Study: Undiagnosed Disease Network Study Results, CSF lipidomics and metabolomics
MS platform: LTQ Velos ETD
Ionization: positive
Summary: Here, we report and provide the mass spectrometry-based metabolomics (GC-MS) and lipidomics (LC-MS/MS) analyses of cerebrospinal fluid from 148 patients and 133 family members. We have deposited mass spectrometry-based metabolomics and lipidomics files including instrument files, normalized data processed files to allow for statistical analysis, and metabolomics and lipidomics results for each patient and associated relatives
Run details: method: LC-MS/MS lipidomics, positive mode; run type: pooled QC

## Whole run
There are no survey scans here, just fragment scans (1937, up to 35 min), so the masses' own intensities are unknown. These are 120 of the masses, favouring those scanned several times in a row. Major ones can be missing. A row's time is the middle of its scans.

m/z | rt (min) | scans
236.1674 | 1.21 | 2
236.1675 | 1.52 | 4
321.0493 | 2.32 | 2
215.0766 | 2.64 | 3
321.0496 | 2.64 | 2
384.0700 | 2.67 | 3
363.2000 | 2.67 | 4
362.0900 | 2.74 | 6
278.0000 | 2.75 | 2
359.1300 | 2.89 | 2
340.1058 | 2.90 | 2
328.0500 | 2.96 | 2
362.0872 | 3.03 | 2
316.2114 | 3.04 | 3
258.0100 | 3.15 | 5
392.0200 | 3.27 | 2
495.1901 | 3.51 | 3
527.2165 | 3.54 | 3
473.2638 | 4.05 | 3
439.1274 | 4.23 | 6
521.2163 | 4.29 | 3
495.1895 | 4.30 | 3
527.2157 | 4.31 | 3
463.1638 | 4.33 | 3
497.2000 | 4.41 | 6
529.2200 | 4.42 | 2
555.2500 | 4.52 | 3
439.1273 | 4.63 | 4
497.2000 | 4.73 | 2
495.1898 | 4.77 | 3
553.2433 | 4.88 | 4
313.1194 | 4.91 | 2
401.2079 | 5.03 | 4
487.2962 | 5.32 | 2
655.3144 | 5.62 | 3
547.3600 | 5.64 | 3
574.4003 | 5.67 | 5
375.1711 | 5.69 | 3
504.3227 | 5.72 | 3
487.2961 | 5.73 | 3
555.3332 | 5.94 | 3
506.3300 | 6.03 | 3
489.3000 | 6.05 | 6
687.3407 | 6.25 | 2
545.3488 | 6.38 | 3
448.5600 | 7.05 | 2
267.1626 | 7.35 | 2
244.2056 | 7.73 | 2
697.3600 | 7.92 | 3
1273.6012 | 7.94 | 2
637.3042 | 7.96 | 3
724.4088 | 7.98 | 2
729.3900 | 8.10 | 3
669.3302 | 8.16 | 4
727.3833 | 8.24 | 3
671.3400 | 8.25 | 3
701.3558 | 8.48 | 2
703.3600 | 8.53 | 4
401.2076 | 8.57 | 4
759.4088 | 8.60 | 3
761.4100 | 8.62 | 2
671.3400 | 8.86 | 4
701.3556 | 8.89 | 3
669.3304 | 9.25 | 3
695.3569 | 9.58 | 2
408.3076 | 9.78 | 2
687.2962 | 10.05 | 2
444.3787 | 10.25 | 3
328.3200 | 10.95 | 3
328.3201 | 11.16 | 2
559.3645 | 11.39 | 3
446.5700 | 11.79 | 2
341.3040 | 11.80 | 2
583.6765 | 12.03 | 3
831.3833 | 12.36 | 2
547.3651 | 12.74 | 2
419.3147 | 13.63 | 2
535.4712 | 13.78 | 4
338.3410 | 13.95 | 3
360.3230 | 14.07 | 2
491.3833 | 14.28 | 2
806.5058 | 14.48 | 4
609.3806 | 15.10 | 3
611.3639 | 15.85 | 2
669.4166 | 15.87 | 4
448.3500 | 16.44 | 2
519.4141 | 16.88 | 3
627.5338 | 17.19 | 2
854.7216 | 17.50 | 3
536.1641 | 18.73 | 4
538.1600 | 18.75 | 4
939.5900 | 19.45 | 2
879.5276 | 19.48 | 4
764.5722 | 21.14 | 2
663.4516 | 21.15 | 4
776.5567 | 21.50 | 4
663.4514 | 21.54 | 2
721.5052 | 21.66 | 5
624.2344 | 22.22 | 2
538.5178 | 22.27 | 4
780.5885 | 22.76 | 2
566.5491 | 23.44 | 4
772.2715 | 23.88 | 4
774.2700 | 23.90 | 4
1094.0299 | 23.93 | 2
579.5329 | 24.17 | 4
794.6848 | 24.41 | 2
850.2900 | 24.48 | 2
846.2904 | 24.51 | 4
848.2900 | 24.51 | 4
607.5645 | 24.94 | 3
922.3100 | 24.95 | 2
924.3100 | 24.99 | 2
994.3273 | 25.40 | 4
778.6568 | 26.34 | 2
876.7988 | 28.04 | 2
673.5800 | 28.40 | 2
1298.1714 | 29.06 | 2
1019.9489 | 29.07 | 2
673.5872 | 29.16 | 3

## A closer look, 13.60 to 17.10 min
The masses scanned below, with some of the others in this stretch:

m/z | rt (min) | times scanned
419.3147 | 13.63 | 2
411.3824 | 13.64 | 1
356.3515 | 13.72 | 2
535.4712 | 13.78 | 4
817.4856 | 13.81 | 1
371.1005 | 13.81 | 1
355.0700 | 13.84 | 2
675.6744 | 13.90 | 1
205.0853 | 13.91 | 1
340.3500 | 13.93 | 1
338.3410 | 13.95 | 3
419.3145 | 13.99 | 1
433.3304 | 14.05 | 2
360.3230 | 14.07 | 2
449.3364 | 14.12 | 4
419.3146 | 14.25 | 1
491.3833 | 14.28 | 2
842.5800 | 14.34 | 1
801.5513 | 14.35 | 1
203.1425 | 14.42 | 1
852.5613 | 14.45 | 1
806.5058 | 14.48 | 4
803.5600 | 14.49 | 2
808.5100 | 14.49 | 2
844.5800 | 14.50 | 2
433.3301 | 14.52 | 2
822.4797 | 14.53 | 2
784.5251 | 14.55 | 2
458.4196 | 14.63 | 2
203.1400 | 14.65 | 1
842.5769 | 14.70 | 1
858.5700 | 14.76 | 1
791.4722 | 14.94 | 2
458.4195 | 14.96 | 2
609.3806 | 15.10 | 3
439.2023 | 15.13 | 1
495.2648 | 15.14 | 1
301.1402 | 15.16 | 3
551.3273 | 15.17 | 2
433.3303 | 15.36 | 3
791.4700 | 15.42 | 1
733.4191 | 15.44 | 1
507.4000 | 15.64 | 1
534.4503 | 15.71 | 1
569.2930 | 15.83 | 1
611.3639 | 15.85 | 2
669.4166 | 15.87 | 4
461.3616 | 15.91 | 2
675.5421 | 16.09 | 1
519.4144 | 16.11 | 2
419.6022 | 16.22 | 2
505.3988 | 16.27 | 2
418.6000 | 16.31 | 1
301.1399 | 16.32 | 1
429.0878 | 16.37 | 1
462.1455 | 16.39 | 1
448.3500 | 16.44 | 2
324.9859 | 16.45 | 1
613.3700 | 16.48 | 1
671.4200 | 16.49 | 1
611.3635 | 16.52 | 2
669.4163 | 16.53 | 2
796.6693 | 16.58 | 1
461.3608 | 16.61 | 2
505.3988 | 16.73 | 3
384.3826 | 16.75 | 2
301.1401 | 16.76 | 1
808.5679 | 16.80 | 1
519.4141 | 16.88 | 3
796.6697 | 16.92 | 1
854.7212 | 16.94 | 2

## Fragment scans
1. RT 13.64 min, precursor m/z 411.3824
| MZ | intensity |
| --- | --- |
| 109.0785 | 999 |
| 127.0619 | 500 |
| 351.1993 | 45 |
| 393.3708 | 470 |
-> Best ion formula, uncertain: C26H51O3+. A better scan would help confirm this. Much of the strong signal is not assigned to this ion.

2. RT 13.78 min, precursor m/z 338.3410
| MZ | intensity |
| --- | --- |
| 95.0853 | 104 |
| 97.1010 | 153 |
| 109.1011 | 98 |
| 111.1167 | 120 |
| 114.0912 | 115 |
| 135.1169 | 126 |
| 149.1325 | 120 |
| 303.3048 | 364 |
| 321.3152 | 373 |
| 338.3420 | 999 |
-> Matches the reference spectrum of FA 22:1 amide: C22H43NO, ion [M+H]+. Belongs to fatty acid amide.
Assigned peaks:
  338.3420 C22H44NO+ (precursor)
  321.3152 C22H41O+ loss of NH3
  303.3048 C22H39+ loss of H2O + NH3
  149.1325 C11H17+
  135.1169 C10H15+
  114.0912 C6H12NO+
  111.1167 C8H15+
  109.1011 C8H13+
  97.1010 C7H13+

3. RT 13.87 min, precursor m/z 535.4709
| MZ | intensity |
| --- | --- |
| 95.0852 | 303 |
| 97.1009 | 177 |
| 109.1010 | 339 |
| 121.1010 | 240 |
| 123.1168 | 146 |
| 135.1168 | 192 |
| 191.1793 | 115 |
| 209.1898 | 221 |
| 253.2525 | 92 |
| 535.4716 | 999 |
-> Composition C34H63O4+; not identified further. (p = 0.95). Likely class: Glycerolipids.
Assigned peaks:
  535.4716 C34H63O4+ (precursor)
  253.2525 C17H33O+
  209.1898 C14H25O+
  191.1793 C14H23+
  135.1168 C10H15+
  123.1168 C9H15+
  121.1010 C9H13+
  109.1010 C8H13+
  97.1009 C7H13+
  95.0852 C7H11+

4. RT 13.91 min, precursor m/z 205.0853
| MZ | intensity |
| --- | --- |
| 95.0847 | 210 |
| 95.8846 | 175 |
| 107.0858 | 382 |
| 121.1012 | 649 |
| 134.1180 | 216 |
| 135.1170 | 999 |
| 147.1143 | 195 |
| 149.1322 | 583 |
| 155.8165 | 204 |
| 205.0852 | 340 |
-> Composition C12H13O3+; not identified further. A better scan would help confirm this.

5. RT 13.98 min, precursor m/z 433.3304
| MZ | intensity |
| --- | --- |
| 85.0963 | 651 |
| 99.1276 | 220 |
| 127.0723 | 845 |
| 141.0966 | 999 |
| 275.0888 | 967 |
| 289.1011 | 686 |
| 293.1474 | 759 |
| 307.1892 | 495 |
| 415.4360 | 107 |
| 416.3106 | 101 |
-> Best ion formula, uncertain: C27H45O4+. A better scan would help confirm this. Much of the strong signal is not assigned to this ion.

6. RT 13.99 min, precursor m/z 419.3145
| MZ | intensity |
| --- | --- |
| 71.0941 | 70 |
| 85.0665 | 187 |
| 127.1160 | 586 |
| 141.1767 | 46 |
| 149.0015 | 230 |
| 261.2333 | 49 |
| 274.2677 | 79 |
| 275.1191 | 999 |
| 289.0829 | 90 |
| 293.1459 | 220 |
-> Best ion formula, uncertain: C26H43O4+. A better scan would help confirm this. Much of the strong signal is not assigned to this ion.

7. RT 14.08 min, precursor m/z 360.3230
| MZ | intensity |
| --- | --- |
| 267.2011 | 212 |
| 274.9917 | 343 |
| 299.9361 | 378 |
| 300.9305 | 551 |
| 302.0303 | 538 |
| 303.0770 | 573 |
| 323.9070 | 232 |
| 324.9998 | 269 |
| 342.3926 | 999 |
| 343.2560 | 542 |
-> Composition C22H43NNaO+; not identified further. Another ion of the same compound would help confirm this. Much of the strong signal is not assigned to this ion.

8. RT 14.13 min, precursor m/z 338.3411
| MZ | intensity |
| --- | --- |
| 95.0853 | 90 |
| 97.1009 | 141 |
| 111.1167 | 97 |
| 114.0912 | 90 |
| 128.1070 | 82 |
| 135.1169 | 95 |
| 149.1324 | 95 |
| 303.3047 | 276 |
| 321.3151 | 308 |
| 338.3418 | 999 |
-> [M+H]+ of FA 22:1 amide, C22H43NO; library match, given at the level the spectrum supports. Compound class: fatty acid amide.
Assigned peaks:
  338.3418 C22H44NO+ (precursor)
  321.3151 C22H41O+ loss of NH3
  303.3047 C22H39+ loss of H2O + NH3
  149.1324 C11H17+
  135.1169 C10H15+
  128.1070 C7H14NO+
  114.0912 C6H12NO+
  111.1167 C8H15+
  97.1009 C7H13+

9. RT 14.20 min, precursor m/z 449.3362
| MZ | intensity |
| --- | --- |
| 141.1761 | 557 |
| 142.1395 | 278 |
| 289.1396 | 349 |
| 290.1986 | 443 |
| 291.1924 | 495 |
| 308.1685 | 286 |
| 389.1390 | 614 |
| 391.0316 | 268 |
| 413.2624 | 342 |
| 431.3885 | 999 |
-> Best ion formula, uncertain: C26H45N2O4+. A better scan would help confirm this. Much of the strong signal is not assigned to this ion.

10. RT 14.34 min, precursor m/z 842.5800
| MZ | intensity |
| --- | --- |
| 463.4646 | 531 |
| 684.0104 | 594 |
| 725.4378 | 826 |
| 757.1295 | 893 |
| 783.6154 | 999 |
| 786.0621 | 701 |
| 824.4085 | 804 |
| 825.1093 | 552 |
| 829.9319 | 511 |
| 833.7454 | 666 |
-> Best ion formula, uncertain: C50H76N5O6+. Another ion of the same compound would help confirm this.

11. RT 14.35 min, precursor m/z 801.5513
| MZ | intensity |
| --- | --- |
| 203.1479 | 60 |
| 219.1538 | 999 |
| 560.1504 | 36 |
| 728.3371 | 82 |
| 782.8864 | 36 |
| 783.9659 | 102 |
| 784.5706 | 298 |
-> Best ion formula, uncertain: C48H73N4O6+. A better scan would help confirm this. Much of the strong signal is not assigned to this ion.

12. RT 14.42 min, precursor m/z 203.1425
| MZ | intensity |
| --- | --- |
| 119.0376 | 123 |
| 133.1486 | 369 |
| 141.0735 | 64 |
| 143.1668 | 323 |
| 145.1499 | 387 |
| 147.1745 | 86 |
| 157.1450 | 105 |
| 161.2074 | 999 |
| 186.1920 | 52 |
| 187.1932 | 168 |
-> Best ion formula, uncertain: C14H19O+. A better scan would help confirm this. Much of the strong signal is not assigned to this ion.

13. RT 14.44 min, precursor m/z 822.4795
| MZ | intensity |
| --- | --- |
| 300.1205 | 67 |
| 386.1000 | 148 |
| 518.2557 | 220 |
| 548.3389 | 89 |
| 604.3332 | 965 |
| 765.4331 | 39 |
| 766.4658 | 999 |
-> Best ion formula, uncertain: C48H69KN3O6+. Another ion of the same compound would help confirm this. (p = 0.52).
Assigned peaks:
  766.4658 C46H67KN2O5+•
  548.3389 C35H47KN3+
  518.2557 C32H37KN3O+
  386.1000 C18H21KNO6+
  300.1205 C12H23KNO5+

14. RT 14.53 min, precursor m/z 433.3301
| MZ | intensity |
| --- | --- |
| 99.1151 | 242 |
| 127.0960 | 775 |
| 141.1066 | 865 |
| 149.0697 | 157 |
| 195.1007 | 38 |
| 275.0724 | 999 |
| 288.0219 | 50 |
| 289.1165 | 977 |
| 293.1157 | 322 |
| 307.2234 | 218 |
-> Best ion formula, uncertain: C27H45O4+. A better scan would help confirm this. Much of the strong signal is not assigned to this ion.

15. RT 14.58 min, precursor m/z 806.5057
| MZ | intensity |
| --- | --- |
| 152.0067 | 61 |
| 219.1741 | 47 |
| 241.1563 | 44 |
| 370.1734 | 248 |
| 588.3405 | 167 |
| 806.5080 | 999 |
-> [M+Na]+ of C48H69N3O6; a weak lead is CC(C)Cc1cc(Cn2c(=O)n(Cc3cc(CC(C)C)c(O)c(C(C)(C)C)c3)c(=O)n(Cc3cc(CC(C)C)c(O)c(C(C)(C)C)c3)c2=O)cc(C(C)(C)C)c1O or something close to it. (p = 0.51). Likely class: Benzene and substituted derivatives.
Assigned peaks:
  806.5080 C48H69N3NaO6+ (precursor)
  370.1734 C18H25N3NaO4+
  241.1563 C15H22NaO+
  219.1741 C15H23O+
  152.0067 C3H3N3NaO3+

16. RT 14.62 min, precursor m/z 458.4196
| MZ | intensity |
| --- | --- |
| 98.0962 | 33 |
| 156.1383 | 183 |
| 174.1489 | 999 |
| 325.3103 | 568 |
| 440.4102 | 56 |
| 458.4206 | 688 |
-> Ion C27H56NO4+, likely [M+H]+ of C27H55NO4; structure open. (p = 0.94). Likely class: Fatty Acyls.
Assigned peaks:
  458.4206 C27H56NO4+ (precursor)
  440.4102 C27H54NO3+ loss of H2O
  325.3103 C21H41O2+
  174.1489 C9H20NO2+
  156.1383 C9H18NO+
Structure candidates for C27H55NO4 [M+H]+, most likely first:
  10% CCCCCCCCCCCCCCCCCC(=O)OC(C)CN(CC(C)O)CC(C)O (in silico)
  90% other

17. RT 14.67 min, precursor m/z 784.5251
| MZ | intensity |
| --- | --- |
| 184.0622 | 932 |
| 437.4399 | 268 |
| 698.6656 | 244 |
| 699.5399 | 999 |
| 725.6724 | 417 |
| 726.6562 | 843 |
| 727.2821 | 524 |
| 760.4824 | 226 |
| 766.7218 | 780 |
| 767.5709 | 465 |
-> Appears at about the same time as scan 15, and the two masses fit one molecule, C48H69N3O6, as [M+Na]+ there and [M+H]+ here. That would make the ion C48H70N3O6+.

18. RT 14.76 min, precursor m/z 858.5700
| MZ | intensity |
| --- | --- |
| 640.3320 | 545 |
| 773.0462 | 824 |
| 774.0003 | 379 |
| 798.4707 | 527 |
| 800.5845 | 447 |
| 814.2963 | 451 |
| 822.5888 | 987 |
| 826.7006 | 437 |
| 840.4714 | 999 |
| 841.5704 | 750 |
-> Best ion formula, uncertain: C49H80NO11+.

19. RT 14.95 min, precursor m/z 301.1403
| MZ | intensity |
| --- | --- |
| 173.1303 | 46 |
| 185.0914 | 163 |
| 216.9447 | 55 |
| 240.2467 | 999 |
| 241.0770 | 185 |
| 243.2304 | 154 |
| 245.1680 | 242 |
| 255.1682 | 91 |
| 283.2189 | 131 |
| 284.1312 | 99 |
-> Composition C16H22NaO4+; not identified further. Another ion of the same compound would help confirm this.

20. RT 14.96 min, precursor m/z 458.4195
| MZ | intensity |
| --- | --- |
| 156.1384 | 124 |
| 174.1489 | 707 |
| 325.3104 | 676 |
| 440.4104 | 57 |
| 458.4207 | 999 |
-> Ion C27H56NO4+, likely [M+H]+ of C27H55NO4; structure open. (p = 0.94). Likely class: Fatty Acyls.
Assigned peaks:
  458.4207 C27H56NO4+ (precursor)
  440.4104 C27H54NO3+ loss of H2O
  325.3104 C21H41O2+
  174.1489 C9H20NO2+
  156.1384 C9H18NO+
Structure candidates for C27H55NO4 [M+H]+, most likely first:
  10% CCCCCCCCCCCCCCCCCC(=O)OC(C)CN(CC(C)O)CC(C)O (in silico)
  90% other

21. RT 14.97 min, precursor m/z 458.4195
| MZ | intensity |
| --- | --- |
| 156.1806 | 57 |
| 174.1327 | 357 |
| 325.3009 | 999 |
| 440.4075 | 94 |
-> Best ion formula, uncertain: C27H56NO4+. Much of the strong signal is not assigned to this ion.

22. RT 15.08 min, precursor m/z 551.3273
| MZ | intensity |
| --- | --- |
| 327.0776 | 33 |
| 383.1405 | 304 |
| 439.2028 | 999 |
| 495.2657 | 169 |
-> Tentatively bis(2,4-ditert-butylphenyl) phenyl phosphate, CC(C)(C)c1ccc(OP(=O)(Oc2ccccc2)Oc2ccc(C(C)(C)C)cc2C(C)(C)C)c(C(C)(C)C)c1 (C34H47O4P, [M+H]+). (p = 0.55). Likely class: Organic phosphoric acids and derivatives.
Assigned peaks:
  495.2657 C30H40O4P+ loss of C4H8
  439.2028 C26H32O4P+
  383.1405 C22H24O4P+
Structure candidates for C34H47O4P [M+H]+, most likely first:
  55% bis(2,4-ditert-butylphenyl) phenyl phosphate, CC(C)(C)c1ccc(OP(=O)(Oc2ccccc2)Oc2ccc(C(C)(C)C)cc2C(C)(C)C)c(C(C)(C)C)c1
  45% other

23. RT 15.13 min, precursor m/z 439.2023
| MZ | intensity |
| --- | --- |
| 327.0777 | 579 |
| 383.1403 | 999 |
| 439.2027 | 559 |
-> Ion C26H32O4P+, likely [M+H]+ of C26H31O4P; structure open. (p = 0.78).
Assigned peaks:
  439.2027 C26H32O4P+ (precursor)
  383.1403 C22H24O4P+ loss of C4H8
  327.0777 C18H16O4P+

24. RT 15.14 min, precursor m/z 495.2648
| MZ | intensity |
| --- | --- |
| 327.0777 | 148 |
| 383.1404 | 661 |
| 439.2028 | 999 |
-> Tentatively tris(4-tert-butylphenyl) phosphate, CC(C)(C)c1ccc(OP(=O)(Oc2ccc(C(C)(C)C)cc2)Oc2ccc(C(C)(C)C)cc2)cc1 (C30H39O4P, [M+H]+). (p = 0.53). Likely class: Organic phosphoric acids and derivatives.
Assigned peaks:
  439.2028 C26H32O4P+ loss of C4H8
  383.1404 C22H24O4P+
  327.0777 C18H16O4P+
Structure candidates for C30H39O4P [M+H]+, most likely first:
  53% tris(4-tert-butylphenyl) phosphate, CC(C)(C)c1ccc(OP(=O)(Oc2ccc(C(C)(C)C)cc2)Oc2ccc(C(C)(C)C)cc2)cc1
  9% Tris(tert-butylphenyl) phosphate, CC(C)(C)c1ccccc1OP(=O)(Oc1ccccc1C(C)(C)C)Oc1ccccc1C(C)(C)C
  6% tris[4-(2-methylpropyl)phenyl] phosphate, CC(C)Cc1ccc(OP(=O)(Oc2ccc(CC(C)C)cc2)Oc2ccc(CC(C)C)cc2)cc1
  32% other

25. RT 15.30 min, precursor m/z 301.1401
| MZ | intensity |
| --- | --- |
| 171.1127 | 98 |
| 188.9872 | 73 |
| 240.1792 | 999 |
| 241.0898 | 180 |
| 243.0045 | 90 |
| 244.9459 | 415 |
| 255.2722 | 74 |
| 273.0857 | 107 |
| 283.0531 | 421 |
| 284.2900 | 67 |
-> Best ion formula, uncertain: C16H22NaO4+. Another ion of the same compound would help confirm this.

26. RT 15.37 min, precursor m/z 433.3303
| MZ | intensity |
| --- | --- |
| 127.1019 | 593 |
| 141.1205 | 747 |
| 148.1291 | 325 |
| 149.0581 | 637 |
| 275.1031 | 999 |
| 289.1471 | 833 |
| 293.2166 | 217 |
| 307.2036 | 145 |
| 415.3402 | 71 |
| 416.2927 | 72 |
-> Best ion formula, uncertain: C27H45O4+. A better scan would help confirm this. Much of the strong signal is not assigned to this ion.

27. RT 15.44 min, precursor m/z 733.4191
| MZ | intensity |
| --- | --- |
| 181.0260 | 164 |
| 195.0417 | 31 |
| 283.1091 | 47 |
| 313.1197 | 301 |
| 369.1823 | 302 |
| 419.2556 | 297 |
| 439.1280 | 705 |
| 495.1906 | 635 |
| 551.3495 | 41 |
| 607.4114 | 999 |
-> Formula candidates: C37H67O10P2+ 0.16.

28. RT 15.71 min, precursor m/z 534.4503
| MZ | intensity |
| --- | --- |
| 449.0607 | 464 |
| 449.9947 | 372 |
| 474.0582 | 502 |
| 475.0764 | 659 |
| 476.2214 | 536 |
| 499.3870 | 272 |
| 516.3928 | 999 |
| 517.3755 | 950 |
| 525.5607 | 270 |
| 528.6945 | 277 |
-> Best ion formula, uncertain: C33H60NO4+. Much of the strong signal is not assigned to this ion.

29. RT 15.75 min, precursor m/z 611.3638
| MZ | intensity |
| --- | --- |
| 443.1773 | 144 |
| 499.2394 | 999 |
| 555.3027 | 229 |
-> Best ion formula, uncertain: C40H52O3P+. (p = 0.66). Likely class: Benzene and substituted derivatives.
Assigned peaks:
  555.3027 C36H44O3P+ loss of C4H8
  499.2394 C32H36O3P+
  443.1773 C28H28O3P+
Structure candidates for C40H51O3P [M+H]+, most likely first:
  10% CC(C)(C)c1ccc(OP(Oc2ccc(-c3ccccc3)cc2)Oc2ccc(C(C)(C)C)cc2C(C)(C)C)c(C(C)(C)C)c1 (in silico)
  90% other

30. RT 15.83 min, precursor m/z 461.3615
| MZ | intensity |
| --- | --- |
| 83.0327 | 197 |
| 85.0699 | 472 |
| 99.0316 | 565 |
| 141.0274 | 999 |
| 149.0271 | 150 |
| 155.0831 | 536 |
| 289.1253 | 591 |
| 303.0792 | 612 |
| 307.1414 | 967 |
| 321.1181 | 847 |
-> Best ion formula, uncertain: C29H49O4+. A better scan would help confirm this. Much of the strong signal is not assigned to this ion.

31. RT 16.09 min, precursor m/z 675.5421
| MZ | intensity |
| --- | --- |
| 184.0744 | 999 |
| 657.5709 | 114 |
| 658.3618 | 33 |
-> SM 32:1;O2, C37H75N2O6P, [M+H]+; sphingomyelin by its class-specific fragments.

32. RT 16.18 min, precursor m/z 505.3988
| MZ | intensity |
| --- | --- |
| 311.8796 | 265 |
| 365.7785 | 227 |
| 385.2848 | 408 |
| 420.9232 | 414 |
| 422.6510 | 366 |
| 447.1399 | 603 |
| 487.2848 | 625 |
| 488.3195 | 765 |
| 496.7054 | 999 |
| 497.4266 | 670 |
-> Best ion formula, uncertain: C30H53N2O4+. A better scan would help confirm this. Much of the strong signal is not assigned to this ion.

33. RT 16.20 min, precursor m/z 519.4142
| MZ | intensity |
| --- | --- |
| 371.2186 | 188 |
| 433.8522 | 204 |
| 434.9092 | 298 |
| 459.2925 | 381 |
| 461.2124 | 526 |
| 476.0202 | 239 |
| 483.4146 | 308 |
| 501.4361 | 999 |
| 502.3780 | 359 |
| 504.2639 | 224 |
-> Best ion formula, uncertain: C31H55N2O4+. A better scan would help confirm this.

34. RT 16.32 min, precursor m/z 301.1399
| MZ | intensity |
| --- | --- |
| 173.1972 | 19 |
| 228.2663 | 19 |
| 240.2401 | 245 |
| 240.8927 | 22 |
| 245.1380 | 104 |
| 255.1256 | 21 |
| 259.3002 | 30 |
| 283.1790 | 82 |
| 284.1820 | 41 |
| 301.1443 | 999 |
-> Composition C16H22NaO4+; not identified further. Another ion of the same compound would help confirm this.

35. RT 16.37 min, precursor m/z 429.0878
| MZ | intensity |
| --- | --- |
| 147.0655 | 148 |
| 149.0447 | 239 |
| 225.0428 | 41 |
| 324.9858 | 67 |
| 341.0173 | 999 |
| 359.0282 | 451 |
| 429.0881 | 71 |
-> Reads as siloxane background ion. (p = 0.95)

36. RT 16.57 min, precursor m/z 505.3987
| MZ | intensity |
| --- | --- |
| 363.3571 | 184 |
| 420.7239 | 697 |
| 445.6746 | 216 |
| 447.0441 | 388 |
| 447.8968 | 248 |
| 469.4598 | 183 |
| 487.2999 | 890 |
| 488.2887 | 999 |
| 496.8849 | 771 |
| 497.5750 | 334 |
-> Best ion formula, uncertain: C30H53N2O4+. A better scan would help confirm this. Much of the strong signal is not assigned to this ion.

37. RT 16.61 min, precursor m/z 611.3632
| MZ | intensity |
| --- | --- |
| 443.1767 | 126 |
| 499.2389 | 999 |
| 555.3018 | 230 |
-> Best ion formula, uncertain: C40H52O3P+. (p = 0.66). Likely class: Benzene and substituted derivatives.
Assigned peaks:
  555.3018 C36H44O3P+ loss of C4H8
  499.2389 C32H36O3P+
  443.1767 C28H28O3P+
Structure candidates for C40H51O3P [M+H]+, most likely first:
  10% CC(C)(C)c1ccc(OP(Oc2ccc(-c3ccccc3)cc2)Oc2ccc(C(C)(C)C)cc2C(C)(C)C)c(C(C)(C)C)c1 (in silico)
  90% other

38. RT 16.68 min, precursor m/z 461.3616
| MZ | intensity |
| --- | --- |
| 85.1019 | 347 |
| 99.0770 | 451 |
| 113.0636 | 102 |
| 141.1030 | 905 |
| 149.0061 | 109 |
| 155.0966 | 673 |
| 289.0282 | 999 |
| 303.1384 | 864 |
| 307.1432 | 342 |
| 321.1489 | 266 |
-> Composition C29H49O4+; not identified further. A better scan would help confirm this. Much of the strong signal is not assigned to this ion.

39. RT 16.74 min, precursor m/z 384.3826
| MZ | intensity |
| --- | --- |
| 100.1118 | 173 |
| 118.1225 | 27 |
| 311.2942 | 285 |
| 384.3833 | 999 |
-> [M+H]+ of C24H49NO2; a weak lead is Diethylaminoethyl stearate, CCCCCCCCCCCCCCCCCC(=O)OCCN(CC)CC or something close to it. (p = 0.53). Likely class: Fatty Acyls.
Assigned peaks:
  384.3833 C24H50NO2+ (precursor)
  311.2942 C20H39O2+ loss of C4H11N
  118.1225 C6H16NO+
  100.1118 C6H14N+

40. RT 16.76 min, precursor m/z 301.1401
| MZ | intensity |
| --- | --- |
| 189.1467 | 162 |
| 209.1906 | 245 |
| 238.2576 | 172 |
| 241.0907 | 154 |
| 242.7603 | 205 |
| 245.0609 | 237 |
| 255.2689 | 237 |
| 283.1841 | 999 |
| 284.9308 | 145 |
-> Composition C16H22NaO4+; not identified further. Another ion of the same compound would help confirm this.

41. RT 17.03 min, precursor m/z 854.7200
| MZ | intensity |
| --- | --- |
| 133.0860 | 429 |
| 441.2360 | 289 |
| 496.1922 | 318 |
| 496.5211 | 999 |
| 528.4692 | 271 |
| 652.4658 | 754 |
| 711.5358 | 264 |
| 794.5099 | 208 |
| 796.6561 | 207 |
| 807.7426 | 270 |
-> Best ion formula, uncertain: C54H96NO6+.

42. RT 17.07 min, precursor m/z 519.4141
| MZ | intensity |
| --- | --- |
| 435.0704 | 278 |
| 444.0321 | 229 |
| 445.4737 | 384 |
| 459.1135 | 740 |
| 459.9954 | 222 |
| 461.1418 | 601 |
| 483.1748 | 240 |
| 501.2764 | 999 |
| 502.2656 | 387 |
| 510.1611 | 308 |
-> Best ion formula, uncertain: C31H55N2O4+. A better scan would help confirm this.

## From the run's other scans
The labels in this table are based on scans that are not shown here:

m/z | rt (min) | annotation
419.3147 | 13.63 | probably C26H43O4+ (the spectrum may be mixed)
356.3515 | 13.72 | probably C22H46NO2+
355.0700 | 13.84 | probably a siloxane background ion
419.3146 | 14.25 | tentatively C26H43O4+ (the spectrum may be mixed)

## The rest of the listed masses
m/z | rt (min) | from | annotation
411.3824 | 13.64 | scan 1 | tentatively C26H51O3+ (the spectrum may be mixed)
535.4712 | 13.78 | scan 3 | C34H63O4+
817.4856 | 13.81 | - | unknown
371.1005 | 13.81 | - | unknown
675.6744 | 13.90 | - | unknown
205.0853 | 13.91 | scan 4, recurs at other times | probably C12H13O3+ (perhaps background, or a peak's tail)
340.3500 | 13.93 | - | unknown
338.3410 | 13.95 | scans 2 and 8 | putatively FA 22:1 amide, C22H43NO [M+H]+, usually a lab contaminant
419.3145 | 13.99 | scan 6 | tentatively C26H43O4+ (the spectrum may be mixed)
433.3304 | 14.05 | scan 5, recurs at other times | tentatively C27H45O4+ (the spectrum may be mixed) (perhaps background, or a peak's tail)
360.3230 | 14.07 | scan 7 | probably C22H43NNaO+ (the spectrum may be mixed)
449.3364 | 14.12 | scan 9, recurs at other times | tentatively C26H45N2O4+ (the spectrum may be mixed) (perhaps background, or a peak's tail)
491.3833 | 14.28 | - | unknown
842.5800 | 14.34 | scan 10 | tentatively C50H76N5O6+
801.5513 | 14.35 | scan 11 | tentatively C48H73N4O6+ (the spectrum may be mixed)
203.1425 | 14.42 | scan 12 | tentatively C14H19O+ (the spectrum may be mixed)
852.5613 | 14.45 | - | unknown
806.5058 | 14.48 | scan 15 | tentatively CC(C)Cc1cc(Cn2c(=O)n(Cc3cc(CC(C)C)c(O)c(C(C)(C)C)c3)c(=O)n(Cc3cc(CC(C)C)c(O)c(C(C)(C)C)c3)c2=O)cc(C(C)(C)C)c1O or an isomer, C48H69N3O6 [M+Na]+, usually a lab contaminant
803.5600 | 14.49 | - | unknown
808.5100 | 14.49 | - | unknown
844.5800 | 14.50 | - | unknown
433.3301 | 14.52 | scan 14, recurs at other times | tentatively C27H45O4+ (the spectrum may be mixed) (perhaps background, or a peak's tail)
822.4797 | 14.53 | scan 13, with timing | probably [M+K]+ of the molecule that gives 806.5058 (C48H69N3O6), usually a lab contaminant
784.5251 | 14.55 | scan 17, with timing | probably [M+H]+ of the molecule that gives 806.5058 (C48H69N3O6), usually a lab contaminant
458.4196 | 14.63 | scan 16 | probably C27H55NO4 [M+H]+
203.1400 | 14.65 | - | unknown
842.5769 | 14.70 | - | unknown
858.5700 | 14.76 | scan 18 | tentatively C49H80NO11+
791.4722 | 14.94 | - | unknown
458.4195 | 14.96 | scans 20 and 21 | probably C27H55NO4 [M+H]+
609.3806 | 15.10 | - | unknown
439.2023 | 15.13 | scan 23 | probably C26H31O4P [M+H]+
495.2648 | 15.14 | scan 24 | tentatively tris(4-tert-butylphenyl) phosphate, C30H39O4P [M+H]+, usually a lab contaminant
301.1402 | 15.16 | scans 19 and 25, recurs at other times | probably C16H22NaO4+ (perhaps background, or a peak's tail)
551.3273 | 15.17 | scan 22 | tentatively bis(2,4-ditert-butylphenyl) phenyl phosphate, C34H47O4P [M+H]+, usually a lab contaminant
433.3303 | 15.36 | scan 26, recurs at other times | tentatively C27H45O4+ (the spectrum may be mixed) (perhaps background, or a peak's tail)
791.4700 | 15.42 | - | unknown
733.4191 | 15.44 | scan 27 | unknown
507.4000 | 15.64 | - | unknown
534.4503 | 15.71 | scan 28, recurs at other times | tentatively C33H60NO4+ (the spectrum may be mixed) (perhaps background, or a peak's tail)
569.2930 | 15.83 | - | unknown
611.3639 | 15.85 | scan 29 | tentatively C40H52O3P+
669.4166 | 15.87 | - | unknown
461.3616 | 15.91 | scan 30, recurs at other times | tentatively C29H49O4+ (the spectrum may be mixed) (perhaps background, or a peak's tail)
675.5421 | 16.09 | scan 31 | SM 32:1;O2, C37H75N2O6P [M+H]+
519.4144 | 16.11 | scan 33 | tentatively C31H55N2O4+
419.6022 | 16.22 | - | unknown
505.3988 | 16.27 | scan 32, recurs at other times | tentatively C30H53N2O4+ (the spectrum may be mixed) (perhaps background, or a peak's tail)
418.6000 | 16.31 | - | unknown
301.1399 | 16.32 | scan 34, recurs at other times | probably C16H22NaO4+ (perhaps background, or a peak's tail)
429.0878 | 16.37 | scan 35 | probably a siloxane background ion
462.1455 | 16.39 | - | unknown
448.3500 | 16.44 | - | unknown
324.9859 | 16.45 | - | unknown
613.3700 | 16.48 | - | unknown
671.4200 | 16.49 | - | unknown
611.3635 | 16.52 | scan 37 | tentatively C40H52O3P+
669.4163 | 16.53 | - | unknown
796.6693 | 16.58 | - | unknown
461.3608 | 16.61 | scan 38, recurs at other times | probably C29H49O4+ (the spectrum may be mixed) (perhaps background, or a peak's tail)
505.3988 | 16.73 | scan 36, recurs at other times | tentatively C30H53N2O4+ (the spectrum may be mixed) (perhaps background, or a peak's tail)
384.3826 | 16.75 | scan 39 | tentatively Diethylaminoethyl stearate or an isomer, C24H49NO2 [M+H]+, usually a lab contaminant
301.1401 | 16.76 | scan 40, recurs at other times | probably C16H22NaO4+ (perhaps background, or a peak's tail)
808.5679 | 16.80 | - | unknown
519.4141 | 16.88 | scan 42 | tentatively C31H55N2O4+
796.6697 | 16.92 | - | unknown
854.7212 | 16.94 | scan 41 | tentatively C54H96NO6+

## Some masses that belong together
- At 14.48 min, 3 masses probably come from one molecule, tentatively CC(C)Cc1cc(Cn2c(=O)n(Cc3cc(CC(C)C)c(O)c(C(C)(C)C)c3)c(=O)n(Cc3cc(CC(C)C)c(O)c(C(C)(C)C)c3)c2=O)cc(C(C)(C)C)c1O or an isomer (C48H69N3O6), usually a lab contaminant: 806.5058 [M+Na]+, 784.5251 [M+H]+ and 822.4797 [M+K]+.